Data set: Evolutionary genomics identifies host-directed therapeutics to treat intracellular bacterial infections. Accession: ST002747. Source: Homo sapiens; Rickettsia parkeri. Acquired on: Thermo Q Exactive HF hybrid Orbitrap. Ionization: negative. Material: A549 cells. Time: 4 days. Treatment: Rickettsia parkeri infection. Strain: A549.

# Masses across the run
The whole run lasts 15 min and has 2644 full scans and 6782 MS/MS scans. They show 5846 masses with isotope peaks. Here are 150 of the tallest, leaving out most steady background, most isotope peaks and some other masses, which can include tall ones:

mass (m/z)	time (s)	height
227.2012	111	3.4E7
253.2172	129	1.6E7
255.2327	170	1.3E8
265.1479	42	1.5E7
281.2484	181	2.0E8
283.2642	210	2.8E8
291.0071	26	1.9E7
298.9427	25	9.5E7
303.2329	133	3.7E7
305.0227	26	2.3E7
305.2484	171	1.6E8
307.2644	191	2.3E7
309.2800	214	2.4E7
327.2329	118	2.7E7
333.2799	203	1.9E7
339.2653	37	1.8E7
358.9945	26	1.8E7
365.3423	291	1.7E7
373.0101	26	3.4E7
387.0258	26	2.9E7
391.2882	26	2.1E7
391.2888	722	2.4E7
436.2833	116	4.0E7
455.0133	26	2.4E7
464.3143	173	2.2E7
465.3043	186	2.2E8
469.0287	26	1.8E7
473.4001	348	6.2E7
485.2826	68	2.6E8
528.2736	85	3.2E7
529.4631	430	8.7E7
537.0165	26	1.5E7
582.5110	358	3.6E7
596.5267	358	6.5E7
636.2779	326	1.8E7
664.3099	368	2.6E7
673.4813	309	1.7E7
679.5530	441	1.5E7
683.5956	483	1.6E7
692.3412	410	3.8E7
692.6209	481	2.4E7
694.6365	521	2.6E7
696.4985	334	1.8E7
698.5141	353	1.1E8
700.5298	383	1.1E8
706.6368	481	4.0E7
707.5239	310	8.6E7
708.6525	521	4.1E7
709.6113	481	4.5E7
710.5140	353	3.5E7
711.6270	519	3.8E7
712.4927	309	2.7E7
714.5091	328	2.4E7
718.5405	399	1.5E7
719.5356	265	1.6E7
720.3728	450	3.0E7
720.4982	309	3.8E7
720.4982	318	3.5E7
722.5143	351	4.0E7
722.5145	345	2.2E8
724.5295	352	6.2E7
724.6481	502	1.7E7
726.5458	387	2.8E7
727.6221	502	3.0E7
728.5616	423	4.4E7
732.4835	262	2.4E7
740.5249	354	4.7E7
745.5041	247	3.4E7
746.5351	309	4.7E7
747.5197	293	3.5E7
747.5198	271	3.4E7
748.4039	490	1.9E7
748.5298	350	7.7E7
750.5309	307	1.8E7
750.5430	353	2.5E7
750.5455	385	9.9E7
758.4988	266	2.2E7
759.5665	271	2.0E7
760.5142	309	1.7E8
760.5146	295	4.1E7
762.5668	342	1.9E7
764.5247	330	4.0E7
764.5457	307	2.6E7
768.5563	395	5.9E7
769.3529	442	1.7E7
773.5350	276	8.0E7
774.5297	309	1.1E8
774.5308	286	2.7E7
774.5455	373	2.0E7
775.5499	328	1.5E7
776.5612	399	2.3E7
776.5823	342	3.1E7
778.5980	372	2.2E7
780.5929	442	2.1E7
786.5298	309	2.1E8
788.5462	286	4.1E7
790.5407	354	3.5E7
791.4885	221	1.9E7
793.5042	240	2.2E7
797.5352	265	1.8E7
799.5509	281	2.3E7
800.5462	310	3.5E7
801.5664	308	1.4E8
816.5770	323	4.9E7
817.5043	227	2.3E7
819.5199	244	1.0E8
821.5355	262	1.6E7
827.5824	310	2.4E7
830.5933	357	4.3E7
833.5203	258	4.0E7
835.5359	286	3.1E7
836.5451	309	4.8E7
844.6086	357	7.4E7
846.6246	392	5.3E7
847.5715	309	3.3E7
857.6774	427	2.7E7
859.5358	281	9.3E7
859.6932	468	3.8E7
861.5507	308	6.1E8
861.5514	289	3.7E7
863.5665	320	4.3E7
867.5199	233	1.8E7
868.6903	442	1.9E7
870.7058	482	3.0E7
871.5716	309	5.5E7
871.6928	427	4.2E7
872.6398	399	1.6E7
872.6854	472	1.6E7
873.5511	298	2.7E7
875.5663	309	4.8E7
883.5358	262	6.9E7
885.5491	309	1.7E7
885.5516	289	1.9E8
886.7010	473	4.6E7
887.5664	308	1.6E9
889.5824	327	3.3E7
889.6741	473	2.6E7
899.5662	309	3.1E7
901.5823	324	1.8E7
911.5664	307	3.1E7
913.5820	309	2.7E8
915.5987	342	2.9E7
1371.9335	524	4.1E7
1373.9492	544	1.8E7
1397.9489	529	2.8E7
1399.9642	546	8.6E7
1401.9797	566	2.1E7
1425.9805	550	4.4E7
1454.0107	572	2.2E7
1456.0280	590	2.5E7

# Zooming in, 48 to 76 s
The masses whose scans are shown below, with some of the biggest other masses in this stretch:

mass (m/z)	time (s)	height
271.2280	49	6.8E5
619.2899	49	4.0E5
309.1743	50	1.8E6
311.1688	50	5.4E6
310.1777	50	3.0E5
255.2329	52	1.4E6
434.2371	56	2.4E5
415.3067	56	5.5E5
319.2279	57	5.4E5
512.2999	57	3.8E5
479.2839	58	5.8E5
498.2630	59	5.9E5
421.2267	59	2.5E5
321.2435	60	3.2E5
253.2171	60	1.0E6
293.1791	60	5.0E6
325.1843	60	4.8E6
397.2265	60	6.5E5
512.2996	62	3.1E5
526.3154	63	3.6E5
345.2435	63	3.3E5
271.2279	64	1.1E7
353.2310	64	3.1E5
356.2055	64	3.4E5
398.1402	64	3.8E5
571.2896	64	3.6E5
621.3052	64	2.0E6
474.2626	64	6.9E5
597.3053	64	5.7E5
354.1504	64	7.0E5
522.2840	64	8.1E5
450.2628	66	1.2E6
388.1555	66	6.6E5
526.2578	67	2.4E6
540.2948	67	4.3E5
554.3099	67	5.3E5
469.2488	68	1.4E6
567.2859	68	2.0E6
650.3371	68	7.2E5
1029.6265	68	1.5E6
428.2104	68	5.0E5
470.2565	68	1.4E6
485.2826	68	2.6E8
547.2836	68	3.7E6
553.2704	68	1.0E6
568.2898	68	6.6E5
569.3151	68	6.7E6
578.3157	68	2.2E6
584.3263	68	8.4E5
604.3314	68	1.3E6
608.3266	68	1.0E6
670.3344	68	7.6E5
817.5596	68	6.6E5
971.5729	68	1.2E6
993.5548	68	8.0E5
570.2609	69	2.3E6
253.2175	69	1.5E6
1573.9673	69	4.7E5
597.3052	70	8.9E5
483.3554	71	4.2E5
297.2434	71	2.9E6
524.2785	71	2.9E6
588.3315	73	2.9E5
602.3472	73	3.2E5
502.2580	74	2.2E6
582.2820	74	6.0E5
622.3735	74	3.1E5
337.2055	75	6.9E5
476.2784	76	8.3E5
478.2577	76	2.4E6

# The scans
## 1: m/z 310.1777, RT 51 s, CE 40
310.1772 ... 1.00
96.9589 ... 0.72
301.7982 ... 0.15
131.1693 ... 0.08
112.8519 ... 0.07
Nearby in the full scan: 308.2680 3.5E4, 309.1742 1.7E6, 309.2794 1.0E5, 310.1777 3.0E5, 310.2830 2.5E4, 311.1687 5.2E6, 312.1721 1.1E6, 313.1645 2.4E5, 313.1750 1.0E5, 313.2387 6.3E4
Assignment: Best ion formula, uncertain: C14H29O5S-. The selected precursor is its M+1 isotope peak.

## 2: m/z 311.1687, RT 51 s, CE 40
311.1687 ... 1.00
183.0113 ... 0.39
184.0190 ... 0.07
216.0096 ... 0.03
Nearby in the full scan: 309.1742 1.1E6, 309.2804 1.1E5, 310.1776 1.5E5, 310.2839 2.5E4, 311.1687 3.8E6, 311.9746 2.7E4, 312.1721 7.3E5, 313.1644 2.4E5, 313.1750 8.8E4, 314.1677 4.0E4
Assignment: Ion C17H27O3S-, likely [M-H]- of C17H28O3S; structure open. (p = 0.99).
Fragment ions:
183.0113 C8H7O3S-
184.0190 C8H8O3S-•
311.1687 C17H27O3S- (precursor)
Chance of each structure for C17H28O3S [M-H]-:
4-undecan-3-ylbenzenesulfonic acid, CCCCCCCCC(CC)c1ccc(S(=O)(=O)O)cc1: 13%
4-undecan-6-ylbenzenesulfonic acid, CCCCCC(CCCCC)c1ccc(S(=O)(=O)O)cc1: 11%
C11-LAS, CCCCCCC(CCCC)c1ccc(S(=O)(=O)O)cc1: 7%
4-undecan-2-ylbenzenesulfonic acid, CCCCCCCCCC(C)c1ccc(S(=O)(=O)O)cc1: 7%
other: 62%

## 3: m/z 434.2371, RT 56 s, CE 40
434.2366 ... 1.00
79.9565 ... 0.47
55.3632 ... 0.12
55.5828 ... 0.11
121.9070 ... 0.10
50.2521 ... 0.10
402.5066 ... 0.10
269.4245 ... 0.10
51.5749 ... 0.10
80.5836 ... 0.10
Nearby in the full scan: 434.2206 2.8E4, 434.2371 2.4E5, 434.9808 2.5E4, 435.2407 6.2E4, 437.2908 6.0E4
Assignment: The ion is C24H36NO4S-. A better scan would help confirm this.

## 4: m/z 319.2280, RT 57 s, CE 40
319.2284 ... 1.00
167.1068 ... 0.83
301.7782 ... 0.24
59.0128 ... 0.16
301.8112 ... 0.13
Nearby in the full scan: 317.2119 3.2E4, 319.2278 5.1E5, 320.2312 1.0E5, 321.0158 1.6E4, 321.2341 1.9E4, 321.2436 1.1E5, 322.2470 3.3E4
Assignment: Ion C20H31O3-, likely [M-H]- of C20H32O3; structure open. A better scan would help confirm this. (p = 0.82).
Fragment ions:
167.1068 C10H15O2-
319.2284 C20H31O3- (precursor)

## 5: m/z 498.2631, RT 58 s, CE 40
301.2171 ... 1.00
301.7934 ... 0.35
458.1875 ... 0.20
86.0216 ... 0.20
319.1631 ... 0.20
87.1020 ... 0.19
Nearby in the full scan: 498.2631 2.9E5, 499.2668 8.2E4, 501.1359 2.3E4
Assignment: Tentatively the lipid LPE 20:5 (C25H42NO7P, [M-H]-).

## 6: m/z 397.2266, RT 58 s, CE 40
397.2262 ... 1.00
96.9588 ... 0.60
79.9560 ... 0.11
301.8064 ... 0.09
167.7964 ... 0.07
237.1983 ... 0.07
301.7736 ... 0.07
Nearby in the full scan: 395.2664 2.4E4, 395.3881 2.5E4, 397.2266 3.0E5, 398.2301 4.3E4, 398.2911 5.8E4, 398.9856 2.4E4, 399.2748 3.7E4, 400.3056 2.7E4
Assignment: The ion is C18H37O7S-. A better scan would help confirm this.

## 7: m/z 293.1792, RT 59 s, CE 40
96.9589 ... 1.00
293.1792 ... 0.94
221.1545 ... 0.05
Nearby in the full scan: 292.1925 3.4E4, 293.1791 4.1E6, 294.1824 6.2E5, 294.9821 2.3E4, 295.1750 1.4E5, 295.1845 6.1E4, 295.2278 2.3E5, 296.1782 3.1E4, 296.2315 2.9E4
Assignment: [M-H]- of C14H30O4S; a weak lead is Myristyl sulfate, CCCCCCCCCCCCCCOS(=O)(=O)O or something close to it.

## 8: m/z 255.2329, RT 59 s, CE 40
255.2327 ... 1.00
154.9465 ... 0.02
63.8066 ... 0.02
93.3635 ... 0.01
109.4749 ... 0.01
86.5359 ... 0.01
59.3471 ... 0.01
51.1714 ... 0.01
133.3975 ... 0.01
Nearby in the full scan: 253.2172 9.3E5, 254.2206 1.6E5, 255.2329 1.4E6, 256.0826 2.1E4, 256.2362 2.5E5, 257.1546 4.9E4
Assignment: Best ion formula, uncertain: C16H31O2-. A better scan would help confirm this.

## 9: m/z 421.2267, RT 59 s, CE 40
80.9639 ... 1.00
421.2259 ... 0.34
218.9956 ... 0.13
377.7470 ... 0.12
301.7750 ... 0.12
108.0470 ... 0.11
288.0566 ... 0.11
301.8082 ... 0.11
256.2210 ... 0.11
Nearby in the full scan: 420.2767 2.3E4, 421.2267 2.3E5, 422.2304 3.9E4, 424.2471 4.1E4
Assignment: [M-H]- of C20H38O7S; best candidate, uncertain: Docusate, CCCCC(CC)COC(=O)CC(C(=O)OCC(CC)CCCC)S(=O)(=O)O.

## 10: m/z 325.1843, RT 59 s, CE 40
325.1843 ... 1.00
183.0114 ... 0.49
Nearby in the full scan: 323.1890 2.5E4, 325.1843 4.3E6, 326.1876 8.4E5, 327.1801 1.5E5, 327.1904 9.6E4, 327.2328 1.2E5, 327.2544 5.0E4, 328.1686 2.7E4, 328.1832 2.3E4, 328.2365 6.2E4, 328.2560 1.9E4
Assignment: [M-H]- of C18H30O3S; a weak lead is 4-dodecan-6-ylbenzenesulfonic acid, CCCCCCC(CCCCC)c1ccc(S(=O)(=O)O)cc1 or something close to it. (p = 0.52).
Fragment ions:
183.0114 C8H7O3S-
325.1843 C18H29O3S- (precursor)

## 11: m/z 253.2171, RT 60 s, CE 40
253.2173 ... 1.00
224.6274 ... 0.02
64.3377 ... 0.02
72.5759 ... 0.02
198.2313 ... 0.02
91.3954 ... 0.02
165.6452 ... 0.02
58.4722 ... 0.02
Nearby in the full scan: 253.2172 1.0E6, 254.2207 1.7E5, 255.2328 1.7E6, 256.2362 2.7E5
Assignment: Best ion formula, uncertain: C16H29O2-. A better scan would help confirm this.

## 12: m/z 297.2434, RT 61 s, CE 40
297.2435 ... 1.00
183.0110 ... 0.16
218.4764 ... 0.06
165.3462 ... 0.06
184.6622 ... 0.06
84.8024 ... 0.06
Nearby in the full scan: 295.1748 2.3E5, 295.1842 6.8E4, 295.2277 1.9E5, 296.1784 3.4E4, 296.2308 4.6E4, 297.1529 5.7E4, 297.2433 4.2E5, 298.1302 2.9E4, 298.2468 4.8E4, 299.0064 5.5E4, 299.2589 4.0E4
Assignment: The ion is C18H33O3-. A better scan would help confirm this.

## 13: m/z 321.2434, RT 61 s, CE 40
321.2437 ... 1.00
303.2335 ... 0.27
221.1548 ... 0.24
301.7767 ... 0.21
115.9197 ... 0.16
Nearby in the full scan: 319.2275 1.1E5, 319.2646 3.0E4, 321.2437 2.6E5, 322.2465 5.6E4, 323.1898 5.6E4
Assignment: Ion C20H33O3-, likely [M-H]- of C20H34O3; structure open. (p = 0.74).
Fragment ions:
221.1548 C14H21O2-
303.2335 C20H31O2- (H2O lost)
321.2437 C20H33O3- (precursor)

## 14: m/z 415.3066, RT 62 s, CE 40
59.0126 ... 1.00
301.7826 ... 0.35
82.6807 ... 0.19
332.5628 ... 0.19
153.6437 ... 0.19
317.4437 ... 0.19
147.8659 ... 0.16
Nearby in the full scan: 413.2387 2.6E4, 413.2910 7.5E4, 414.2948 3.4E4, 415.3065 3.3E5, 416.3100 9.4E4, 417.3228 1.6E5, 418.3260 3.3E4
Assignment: Best ion formula, uncertain: C23H43O6-. A better scan would help confirm this. Some main peaks are unassigned, so the spectrum may be mixed.

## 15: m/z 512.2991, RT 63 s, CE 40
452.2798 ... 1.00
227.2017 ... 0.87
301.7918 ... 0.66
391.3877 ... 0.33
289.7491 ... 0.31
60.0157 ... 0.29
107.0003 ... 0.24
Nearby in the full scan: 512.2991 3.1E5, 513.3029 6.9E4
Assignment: [M+HCOO]- of LPC 14:0, C22H46NO7P (rule-based lipid annotation).
Fragment ions:
227.2017 C14H27O2-

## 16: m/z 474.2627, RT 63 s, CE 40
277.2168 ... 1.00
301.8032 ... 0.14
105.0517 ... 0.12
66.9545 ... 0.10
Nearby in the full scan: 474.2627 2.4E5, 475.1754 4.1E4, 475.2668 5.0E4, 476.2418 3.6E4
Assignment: Probably LPE 18:3, C23H42NO7P, as [M-H]-. (p = 0.81).
Fragment ions:
277.2168 C18H29O2-

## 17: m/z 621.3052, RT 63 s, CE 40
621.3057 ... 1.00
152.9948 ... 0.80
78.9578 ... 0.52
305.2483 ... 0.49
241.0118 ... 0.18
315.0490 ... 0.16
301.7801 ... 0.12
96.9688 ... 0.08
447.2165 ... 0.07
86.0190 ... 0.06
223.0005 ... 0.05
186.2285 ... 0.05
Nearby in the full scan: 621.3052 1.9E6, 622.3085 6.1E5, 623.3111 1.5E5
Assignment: Fragments are those of a lysophosphatidylinositol. Mass fits LPI 20:3, C29H51O12P, as [M-H]-. The chain is known only by its carbons and double bonds.
Fragment ions:
96.9688 H2O4P-
152.9948 C3H6O5P-
223.0005 C6H8O7P-
241.0118 C6H10O8P-
305.2483 C20H33O2-
315.0490 C9H16O10P-
621.3057 C29H50O12P- (precursor)

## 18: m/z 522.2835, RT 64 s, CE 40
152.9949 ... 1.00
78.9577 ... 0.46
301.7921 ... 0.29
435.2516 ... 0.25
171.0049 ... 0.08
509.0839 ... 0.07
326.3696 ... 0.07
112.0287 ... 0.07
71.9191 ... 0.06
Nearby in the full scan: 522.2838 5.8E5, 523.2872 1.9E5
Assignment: Probably LPS 18:1, C24H46NO9P, as [M-H]-. A better scan would help confirm this. (p = 0.86).
Fragment ions:
152.9949 C3H6O5P-
435.2516 C21H40O7P- (C3H5NO2 lost)

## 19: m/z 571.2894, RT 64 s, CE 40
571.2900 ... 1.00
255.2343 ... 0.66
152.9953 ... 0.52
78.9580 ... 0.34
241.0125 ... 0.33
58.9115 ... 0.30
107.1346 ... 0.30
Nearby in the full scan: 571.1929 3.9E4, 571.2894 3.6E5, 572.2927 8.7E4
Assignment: The ion is C25H48O12P-. A better scan would help confirm this.

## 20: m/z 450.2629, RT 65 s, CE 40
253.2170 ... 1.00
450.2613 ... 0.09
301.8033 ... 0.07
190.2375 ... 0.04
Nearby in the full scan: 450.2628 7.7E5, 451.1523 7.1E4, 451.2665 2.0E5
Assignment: Probably LPE 16:1, C21H42NO7P, as [M-H]-. (p = 0.72).
Fragment ions:
253.2170 C16H29O2-
450.2613 C21H41NO7P- (precursor)

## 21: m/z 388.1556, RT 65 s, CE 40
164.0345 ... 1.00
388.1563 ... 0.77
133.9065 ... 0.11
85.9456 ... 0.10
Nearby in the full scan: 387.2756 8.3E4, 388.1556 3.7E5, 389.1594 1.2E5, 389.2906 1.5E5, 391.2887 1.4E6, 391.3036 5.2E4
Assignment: Best ion formula, uncertain: C24H22NO4-. A better scan would help confirm this. (p = 0.88).
Fragment ions:
164.0345 C8H6NO3-
388.1563 C24H22NO4- (precursor)

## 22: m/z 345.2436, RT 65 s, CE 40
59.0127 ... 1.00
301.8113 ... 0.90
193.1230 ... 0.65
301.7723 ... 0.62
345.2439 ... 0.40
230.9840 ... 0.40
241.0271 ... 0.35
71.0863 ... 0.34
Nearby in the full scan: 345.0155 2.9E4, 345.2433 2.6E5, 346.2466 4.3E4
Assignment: Best ion formula, uncertain: C22H33O3-. A better scan would help confirm this.

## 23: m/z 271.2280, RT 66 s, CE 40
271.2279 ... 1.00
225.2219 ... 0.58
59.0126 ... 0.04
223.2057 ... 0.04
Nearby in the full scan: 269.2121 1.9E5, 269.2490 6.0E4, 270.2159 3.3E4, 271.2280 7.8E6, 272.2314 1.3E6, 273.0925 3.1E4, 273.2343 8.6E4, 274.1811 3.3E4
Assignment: The ion is C16H31O3-. (p = 1.00). Likely class: Fatty Acyls.
Fragment ions:
223.2057 C15H27O- (CH4O2 lost)
225.2219 C15H29O- (CH2O2 lost)
271.2279 C16H31O3- (precursor)

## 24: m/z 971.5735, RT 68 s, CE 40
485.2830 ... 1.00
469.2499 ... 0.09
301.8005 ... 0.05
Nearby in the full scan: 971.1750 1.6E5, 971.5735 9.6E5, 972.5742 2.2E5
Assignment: Best ion formula, uncertain: C58H85O8P2-. Another ion of the same compound would help confirm this. (p = 0.80).
Fragment ions:
469.2499 C28H38O4P-

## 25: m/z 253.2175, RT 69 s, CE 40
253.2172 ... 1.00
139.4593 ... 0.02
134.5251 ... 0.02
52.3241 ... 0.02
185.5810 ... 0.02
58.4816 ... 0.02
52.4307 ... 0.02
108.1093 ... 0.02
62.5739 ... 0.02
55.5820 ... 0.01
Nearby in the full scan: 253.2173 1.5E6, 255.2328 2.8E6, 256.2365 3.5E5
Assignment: Best ion formula, uncertain: C16H29O2-. A better scan would help confirm this.

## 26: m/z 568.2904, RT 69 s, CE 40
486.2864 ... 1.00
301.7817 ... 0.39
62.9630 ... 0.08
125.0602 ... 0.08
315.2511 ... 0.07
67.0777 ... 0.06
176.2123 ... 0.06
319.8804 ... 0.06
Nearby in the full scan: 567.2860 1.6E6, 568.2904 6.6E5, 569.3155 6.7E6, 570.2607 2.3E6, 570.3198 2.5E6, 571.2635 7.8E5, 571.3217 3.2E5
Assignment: Best ion formula, uncertain: C25H47NO11P-. Another ion of the same compound would help confirm this.

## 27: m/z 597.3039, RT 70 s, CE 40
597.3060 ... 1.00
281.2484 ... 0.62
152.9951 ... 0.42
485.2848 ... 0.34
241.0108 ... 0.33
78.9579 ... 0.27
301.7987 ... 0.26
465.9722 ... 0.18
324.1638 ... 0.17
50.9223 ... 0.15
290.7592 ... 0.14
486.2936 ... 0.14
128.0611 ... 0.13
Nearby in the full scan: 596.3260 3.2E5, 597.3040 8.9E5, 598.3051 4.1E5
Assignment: Fragments are those of a lysophosphatidylinositol. Mass fits LPI 18:1, C27H51O12P, as [M-H]-.
Fragment ions:
152.9951 C3H6O5P-
241.0108 C6H10O8P-
281.2484 C18H33O2-
597.3060 C27H50O12P- (precursor)

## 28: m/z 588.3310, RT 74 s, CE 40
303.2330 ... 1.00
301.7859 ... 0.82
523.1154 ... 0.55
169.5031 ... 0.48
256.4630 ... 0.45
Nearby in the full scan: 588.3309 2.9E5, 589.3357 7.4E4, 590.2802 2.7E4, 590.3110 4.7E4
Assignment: Probably LPC 20:4, C28H50NO7P, as [M+HCOO]-. Some main peaks are unassigned, so the spectrum may be mixed.

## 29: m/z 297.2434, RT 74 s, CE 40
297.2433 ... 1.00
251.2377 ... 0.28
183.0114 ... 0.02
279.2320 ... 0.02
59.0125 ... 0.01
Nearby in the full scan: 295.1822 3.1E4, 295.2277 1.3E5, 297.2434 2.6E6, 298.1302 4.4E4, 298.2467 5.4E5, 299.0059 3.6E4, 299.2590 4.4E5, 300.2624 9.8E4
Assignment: The ion is C18H33O3-. (p = 1.00). Likely class: Fatty Acyls.
Fragment ions:
251.2377 C17H31O- (CH2O2 lost)
279.2320 C18H31O2- (H2O lost)
297.2433 C18H33O3- (precursor)

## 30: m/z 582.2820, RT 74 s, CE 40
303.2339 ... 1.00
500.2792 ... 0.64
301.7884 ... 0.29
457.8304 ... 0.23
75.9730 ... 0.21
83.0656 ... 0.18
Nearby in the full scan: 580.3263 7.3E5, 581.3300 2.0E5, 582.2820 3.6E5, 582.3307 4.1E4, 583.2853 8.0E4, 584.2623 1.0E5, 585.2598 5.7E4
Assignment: Candidate ion formulas, none certain: C32H41FN3O4S-, score 0.11.

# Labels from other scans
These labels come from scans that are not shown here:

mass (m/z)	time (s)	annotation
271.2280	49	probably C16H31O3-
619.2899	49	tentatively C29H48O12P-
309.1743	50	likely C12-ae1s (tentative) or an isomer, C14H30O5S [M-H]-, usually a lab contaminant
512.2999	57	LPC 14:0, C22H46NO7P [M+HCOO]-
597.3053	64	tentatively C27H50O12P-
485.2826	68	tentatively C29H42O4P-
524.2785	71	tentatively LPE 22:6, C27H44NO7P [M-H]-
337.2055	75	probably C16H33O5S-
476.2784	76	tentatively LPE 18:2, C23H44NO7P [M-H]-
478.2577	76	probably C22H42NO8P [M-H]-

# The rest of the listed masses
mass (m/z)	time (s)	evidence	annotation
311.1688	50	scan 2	probably C17H28O3S [M-H]-
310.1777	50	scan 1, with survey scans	probably an isotope peak of 309.1743
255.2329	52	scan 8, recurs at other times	tentatively C16H31O2- (perhaps background, or a peak's tail)
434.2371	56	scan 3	probably C24H36NO4S-
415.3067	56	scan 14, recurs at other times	tentatively C23H43O6- (the spectrum may be mixed) (perhaps background, or a peak's tail)
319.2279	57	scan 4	probably C20H32O3 [M-H]-
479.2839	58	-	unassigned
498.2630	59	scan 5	tentatively LPE 20:5, C25H42NO7P [M-H]-
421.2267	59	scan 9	tentatively Docusate, C20H38O7S [M-H]-, usually a lab contaminant
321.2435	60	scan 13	probably C20H34O3 [M-H]-
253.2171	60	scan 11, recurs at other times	tentatively C16H29O2- (perhaps background, or a peak's tail)
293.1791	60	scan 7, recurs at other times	tentatively Myristyl sulfate or an isomer, C14H30O4S [M-H]-, usually a lab contaminant (perhaps background, or a peak's tail)
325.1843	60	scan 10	tentatively 4-dodecan-6-ylbenzenesulfonic acid or an isomer, C18H30O3S [M-H]-, usually a lab contaminant
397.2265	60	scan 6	probably C18H37O7S-
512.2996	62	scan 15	LPC 14:0, C22H46NO7P [M+HCOO]-
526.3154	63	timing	probably [M+CH3COO]- of the molecule that gives 512.2996 (LPC 14:0)
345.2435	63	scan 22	tentatively C22H33O3-
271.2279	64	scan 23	C16H31O3-
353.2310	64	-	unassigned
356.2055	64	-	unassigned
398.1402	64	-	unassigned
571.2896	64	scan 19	probably C25H48O12P-
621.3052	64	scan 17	LPI 20:3, C29H51O12P [M-H]-
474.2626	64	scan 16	likely LPE 18:3, C23H42NO7P [M-H]-
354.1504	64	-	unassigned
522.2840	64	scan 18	likely LPS 18:1, C24H46NO9P [M-H]-
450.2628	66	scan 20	likely LPE 16:1, C21H42NO7P [M-H]-
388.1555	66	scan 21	tentatively C24H22NO4-
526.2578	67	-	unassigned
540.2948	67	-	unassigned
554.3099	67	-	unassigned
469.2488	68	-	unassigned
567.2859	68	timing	probably [M-H+CH3COONa]- of the molecule that gives 485.2826 (tentatively C29H43O4P)
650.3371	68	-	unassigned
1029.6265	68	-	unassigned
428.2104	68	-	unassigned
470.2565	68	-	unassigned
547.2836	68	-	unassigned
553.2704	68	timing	probably [M-H+HCOONa]- of the molecule that gives 485.2826 (tentatively C29H43O4P)
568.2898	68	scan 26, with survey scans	probably an isotope peak of 567.2859, and not the ion that its scan alone suggests
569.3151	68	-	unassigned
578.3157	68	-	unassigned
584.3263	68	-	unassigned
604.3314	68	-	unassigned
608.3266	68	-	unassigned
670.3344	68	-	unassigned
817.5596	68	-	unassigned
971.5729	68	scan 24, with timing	probably [2M-H]- of the molecule that gives 485.2826 (tentatively C29H43O4P)
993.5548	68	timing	probably [2M+Na-2H]- of the molecule that gives 485.2826 (tentatively C29H43O4P)
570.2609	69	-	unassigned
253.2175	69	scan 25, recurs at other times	tentatively C16H29O2- (perhaps background, or a peak's tail)
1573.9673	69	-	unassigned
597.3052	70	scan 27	LPI 18:1, C27H51O12P [M-H]-
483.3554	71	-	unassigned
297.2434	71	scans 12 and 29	probably C18H33O3-
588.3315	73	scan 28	likely LPC 20:4, C28H50NO7P [M+HCOO]- (the spectrum may be mixed)
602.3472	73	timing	probably [M+CH3COO]- of the molecule that gives 588.3315 (likely LPC 20:4)
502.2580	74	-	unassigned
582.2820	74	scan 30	unassigned
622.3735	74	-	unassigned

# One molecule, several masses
- At 62 s, 2 masses probably come from one molecule, LPC 14:0 (C22H46NO7P): 512.2996 [M+HCOO]- and 526.3154 [M+CH3COO]-.
- At 68 s, 5 masses probably come from one molecule, C29H43O4P: 485.2826 [M-H]-, 553.2704 [M-H+HCOONa]-, 567.2859 [M-H+CH3COONa]-, 971.5729 [2M-H]- and 993.5548 [2M+Na-2H]-.
- At 73 s, 2 masses probably come from one molecule, likely LPC 20:4 (C28H50NO7P): 588.3315 [M+HCOO]- and 602.3472 [M+CH3COO]-.